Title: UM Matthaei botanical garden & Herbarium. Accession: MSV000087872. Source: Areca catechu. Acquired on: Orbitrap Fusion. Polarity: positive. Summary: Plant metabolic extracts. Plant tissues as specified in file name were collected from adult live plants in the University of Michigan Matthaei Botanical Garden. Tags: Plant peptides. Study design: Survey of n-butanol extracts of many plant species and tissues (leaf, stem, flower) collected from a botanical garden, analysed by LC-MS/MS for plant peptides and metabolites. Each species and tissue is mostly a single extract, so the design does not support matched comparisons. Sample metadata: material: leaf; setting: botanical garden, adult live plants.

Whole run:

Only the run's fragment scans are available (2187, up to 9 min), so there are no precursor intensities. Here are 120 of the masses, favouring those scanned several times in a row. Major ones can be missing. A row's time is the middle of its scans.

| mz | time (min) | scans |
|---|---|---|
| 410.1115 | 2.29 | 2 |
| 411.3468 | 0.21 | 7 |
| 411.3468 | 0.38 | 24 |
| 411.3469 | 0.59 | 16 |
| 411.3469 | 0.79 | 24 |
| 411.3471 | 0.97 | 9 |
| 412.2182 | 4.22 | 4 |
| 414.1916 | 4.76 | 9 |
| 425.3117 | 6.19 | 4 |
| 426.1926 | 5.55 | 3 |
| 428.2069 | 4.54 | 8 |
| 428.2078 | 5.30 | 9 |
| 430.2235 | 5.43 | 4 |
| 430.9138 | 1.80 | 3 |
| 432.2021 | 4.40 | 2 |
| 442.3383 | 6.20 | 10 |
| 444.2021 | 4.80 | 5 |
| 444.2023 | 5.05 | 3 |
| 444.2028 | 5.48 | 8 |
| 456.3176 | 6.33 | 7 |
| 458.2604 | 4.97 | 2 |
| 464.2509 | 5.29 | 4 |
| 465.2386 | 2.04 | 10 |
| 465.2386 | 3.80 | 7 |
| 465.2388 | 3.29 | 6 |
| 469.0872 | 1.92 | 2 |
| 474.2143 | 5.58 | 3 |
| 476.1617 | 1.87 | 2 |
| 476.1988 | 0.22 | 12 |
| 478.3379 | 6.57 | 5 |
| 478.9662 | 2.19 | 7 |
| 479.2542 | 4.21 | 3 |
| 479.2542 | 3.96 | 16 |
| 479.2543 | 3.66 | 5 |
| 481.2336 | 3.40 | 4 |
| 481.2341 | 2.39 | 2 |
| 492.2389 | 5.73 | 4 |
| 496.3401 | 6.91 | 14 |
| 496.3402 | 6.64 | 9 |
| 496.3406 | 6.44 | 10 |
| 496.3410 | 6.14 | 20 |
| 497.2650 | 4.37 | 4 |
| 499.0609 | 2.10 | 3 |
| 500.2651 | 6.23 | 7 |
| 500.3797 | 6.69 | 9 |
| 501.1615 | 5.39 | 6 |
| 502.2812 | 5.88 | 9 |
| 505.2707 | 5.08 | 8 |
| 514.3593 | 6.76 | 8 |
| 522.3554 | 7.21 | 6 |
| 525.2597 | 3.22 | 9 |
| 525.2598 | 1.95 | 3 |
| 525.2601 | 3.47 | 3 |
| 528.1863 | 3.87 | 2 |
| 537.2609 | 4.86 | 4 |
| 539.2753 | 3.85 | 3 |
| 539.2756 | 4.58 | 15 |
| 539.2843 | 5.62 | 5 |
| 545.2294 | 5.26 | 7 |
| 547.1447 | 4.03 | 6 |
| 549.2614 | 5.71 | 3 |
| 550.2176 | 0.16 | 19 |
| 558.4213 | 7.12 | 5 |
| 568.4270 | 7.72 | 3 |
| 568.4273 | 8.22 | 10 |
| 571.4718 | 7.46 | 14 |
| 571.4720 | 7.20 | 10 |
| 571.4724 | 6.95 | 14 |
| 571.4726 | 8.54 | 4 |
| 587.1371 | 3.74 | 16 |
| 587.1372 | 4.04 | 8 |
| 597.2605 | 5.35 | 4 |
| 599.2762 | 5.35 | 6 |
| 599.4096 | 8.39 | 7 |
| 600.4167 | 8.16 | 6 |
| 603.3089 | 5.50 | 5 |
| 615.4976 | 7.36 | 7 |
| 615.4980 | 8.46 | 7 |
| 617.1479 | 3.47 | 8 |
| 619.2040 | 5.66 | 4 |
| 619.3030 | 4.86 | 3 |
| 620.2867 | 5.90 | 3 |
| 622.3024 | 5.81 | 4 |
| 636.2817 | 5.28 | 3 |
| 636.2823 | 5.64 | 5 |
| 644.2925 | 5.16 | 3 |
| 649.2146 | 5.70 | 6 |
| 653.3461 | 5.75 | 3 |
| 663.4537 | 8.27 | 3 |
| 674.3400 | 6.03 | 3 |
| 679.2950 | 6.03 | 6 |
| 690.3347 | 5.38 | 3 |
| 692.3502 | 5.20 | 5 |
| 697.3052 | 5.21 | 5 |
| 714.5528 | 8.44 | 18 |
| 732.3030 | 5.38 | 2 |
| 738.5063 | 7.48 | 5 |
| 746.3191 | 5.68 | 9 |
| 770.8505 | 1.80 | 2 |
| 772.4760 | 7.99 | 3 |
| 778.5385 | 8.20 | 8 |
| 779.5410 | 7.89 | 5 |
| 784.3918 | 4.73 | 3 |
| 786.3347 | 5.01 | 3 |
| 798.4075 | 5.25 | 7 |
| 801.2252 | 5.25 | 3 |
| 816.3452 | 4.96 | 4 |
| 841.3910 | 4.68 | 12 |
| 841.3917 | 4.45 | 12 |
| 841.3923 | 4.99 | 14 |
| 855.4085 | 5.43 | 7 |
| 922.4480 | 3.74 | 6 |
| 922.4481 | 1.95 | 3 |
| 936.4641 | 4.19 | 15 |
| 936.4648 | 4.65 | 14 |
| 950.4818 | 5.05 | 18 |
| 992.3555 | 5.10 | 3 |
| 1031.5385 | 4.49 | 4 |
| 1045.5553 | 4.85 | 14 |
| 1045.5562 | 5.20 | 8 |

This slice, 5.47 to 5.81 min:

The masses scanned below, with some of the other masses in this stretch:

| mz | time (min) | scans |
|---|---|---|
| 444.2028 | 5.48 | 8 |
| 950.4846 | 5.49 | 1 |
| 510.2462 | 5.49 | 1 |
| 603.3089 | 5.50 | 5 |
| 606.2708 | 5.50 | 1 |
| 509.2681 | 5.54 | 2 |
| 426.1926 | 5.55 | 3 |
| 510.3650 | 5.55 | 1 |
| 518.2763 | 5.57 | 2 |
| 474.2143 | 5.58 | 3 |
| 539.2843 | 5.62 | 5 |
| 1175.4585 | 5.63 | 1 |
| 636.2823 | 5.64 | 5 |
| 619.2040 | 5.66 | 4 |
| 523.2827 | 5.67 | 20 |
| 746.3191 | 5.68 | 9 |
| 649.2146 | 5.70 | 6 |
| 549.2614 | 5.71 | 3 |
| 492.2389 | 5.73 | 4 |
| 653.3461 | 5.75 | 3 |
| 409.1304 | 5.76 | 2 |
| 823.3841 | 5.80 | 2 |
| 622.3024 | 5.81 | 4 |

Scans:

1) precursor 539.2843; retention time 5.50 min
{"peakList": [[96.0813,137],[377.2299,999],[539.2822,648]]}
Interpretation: Ion formula probably C26H44NaO10+. This scan alone may not settle the call.
Peak assignments:
- 539.2822: C26H44NaO10+ (precursor)
- 377.2299: C20H34NaO5+

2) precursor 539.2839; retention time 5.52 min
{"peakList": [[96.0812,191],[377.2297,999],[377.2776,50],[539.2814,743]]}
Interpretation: Ion formula probably C26H44NaO10+. This scan alone may not settle the call.
Peak assignments:
- 539.2814: C26H44NaO10+ (precursor)
- 377.2297: C20H34NaO5+

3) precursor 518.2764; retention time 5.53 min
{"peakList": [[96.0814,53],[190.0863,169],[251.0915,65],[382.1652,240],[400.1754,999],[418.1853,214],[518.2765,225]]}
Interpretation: Tentative formulas, best first: C28H40NO8+, score 0.11. Small ions: 96.0814 C6H10N+.

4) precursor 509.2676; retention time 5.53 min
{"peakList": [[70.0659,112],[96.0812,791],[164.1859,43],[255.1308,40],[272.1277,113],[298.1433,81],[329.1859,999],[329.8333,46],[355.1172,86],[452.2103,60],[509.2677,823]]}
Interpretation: Tentative formulas, best first: C26H41N2O6S+, score 0.14. Small ions: 96.0812 C6H10N+.

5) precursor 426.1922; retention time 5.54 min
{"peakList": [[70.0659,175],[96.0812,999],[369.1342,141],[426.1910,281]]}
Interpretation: Tentative formulas, best first: C24H28NO6+, score 0.29. Small ions: 96.0812 C6H10N+.

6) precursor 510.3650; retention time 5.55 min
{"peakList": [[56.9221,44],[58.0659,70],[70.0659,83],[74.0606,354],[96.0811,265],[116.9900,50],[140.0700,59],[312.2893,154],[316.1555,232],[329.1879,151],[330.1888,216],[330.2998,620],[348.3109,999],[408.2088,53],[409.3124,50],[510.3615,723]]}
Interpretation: Ion formula probably C25H52NO9+.
Peak assignments:
- 510.3615: C25H52NO9+ (precursor)
- 348.3109: C19H42NO4+
- 330.2998: C19H40NO3+
- 312.2893: C19H38NO2+
- 140.0700: C7H10NO2+
- 96.0811: C6H10N+
- 74.0606: C3H8NO+
- 70.0659: C4H8N+
- 58.0659: C3H8N+

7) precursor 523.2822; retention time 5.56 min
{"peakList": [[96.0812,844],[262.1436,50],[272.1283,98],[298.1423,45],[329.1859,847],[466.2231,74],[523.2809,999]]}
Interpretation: Ion formula probably C30H44KO5+. This ion alone may not settle the call.

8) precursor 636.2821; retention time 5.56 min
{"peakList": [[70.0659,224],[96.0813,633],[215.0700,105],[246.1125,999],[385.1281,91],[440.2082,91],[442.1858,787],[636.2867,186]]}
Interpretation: Tentative formulas, best first: C35H42NO10+, score 0.11. Small ions: 96.0813 C6H10N+.

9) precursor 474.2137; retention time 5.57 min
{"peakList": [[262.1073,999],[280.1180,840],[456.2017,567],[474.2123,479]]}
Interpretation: Tentative formulas, best first: C25H32NO8+, score 0.78. Assuming C25H32NO8+: peaks explained: 456.2017 C25H30NO7+, 280.1180 C14H18NO5+, 262.1073 C14H16NO4+.

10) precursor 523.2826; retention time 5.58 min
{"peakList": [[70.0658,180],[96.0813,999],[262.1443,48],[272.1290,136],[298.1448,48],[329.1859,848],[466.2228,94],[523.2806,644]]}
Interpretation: Small ions: 96.0813 C6H10N+, 70.0658 C4H8N+.

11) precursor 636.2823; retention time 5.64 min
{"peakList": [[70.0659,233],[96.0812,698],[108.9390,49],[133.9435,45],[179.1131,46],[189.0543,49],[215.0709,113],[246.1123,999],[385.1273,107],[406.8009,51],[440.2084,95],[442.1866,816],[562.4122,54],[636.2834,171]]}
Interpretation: Tentative formulas, best first: C30H47NNaO10S+, score 0.14. Small ions: 96.0812 C6H10N+.

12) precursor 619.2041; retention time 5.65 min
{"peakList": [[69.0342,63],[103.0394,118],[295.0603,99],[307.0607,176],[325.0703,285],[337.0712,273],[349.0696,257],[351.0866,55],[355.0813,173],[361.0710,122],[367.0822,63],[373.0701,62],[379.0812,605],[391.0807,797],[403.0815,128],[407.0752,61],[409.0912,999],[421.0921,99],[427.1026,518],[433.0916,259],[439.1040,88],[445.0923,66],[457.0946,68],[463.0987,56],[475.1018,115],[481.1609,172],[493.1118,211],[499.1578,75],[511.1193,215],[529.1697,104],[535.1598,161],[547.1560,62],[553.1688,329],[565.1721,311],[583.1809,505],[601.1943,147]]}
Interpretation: Likely formula C30H34O14 ([M+H]+, ion C30H35O14+).
Peak assignments:
- 601.1943: C30H33O13+ (loss of H2O)
- 583.1809: C30H31O12+ (loss of 2 H2O)
- 565.1721: C30H29O11+ (loss of 3 H2O)
- 535.1598: C29H27O10+
- 529.1697: C27H29O11+ (loss of C3H6O3)
- 439.1040: C23H19O9+
- 427.1026: C22H19O9+
- 409.0912: C22H17O8+
- 379.0812: C21H15O7+
- 367.0822: C20H15O7+
- 355.0813: C19H15O7+
- 351.0866: C20H15O6+
- 337.0712: C19H13O6+
- 325.0703: C18H13O6+
- 307.0607: C18H11O5+
- 295.0603: C17H11O5+
- 103.0394: C4H7O3+
- 69.0342: C4H5O+

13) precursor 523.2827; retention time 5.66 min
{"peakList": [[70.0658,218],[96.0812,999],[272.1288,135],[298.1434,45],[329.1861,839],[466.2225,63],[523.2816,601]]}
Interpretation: Small ions: 96.0812 C6H10N+, 70.0658 C4H8N+.

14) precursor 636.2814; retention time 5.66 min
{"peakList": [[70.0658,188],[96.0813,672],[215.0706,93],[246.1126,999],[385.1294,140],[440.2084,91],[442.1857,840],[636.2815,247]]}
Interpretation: Tentative formulas, best first: C35H42NO10+, score 0.45. Small ions: 96.0813 C6H10N+.

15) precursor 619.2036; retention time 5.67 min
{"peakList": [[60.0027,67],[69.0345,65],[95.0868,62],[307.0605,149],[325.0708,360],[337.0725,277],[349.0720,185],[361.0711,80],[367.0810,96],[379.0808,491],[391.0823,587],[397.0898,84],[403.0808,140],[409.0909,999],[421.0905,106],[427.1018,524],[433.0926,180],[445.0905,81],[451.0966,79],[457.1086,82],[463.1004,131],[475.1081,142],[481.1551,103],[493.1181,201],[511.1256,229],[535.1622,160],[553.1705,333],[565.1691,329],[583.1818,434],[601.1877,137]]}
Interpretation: Likely formula C30H34O14 ([M+H]+, ion C30H35O14+).

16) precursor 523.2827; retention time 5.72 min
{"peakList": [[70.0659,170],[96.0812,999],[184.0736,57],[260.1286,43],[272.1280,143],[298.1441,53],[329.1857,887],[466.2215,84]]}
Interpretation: Tentative formulas, best first: C27H43N2O6S+, score 0.10. Small ions: 96.0812 C6H10N+.

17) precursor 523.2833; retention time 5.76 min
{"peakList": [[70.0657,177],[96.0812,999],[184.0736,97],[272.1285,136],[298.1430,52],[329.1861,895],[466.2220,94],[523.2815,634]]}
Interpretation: Small ions: 96.0812 C6H10N+, 70.0657 C4H8N+.

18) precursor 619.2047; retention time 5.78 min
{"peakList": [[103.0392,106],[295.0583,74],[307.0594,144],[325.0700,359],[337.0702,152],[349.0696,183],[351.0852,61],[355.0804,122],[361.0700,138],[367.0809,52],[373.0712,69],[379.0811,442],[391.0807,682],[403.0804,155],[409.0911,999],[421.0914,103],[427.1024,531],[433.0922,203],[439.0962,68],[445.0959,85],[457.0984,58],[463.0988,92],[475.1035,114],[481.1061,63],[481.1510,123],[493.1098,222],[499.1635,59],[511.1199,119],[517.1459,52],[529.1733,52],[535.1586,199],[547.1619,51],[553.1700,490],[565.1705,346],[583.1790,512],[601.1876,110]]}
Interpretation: Likely formula C30H34O14 ([M+H]+, ion C30H35O14+).

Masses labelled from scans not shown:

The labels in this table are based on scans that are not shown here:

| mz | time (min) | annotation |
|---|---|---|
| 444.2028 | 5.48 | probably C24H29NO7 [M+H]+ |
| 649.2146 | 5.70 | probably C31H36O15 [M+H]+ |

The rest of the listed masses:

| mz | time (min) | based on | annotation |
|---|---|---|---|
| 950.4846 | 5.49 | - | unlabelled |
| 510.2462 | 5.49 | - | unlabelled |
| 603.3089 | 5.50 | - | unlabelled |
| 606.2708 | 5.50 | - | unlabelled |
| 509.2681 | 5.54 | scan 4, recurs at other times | unlabelled (perhaps background, or a peak's tail) |
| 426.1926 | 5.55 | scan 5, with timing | probably [M+H-H2O]+ of the molecule that gives 444.2028 (C24H29NO7) |
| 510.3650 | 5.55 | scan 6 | tentatively C25H52NO9+ |
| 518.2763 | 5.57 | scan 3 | unlabelled |
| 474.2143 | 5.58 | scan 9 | unlabelled |
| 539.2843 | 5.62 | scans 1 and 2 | tentatively C26H44NaO10+ |
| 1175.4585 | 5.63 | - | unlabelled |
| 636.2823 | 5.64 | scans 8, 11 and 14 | unlabelled |
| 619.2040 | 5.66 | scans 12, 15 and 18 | probably C30H34O14 [M+H]+ |
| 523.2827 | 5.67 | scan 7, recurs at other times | tentatively C30H44KO5+ (perhaps background, or a peak's tail) |
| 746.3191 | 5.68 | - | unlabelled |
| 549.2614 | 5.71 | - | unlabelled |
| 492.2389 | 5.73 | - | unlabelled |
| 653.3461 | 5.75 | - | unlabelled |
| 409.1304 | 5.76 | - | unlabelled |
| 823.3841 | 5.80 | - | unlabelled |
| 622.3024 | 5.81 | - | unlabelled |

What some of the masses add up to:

- At 5.48 min, 2 masses probably come from one molecule, C24H29NO7: 444.2028 [M+H]+ and 426.1926 [M+H-H2O]+.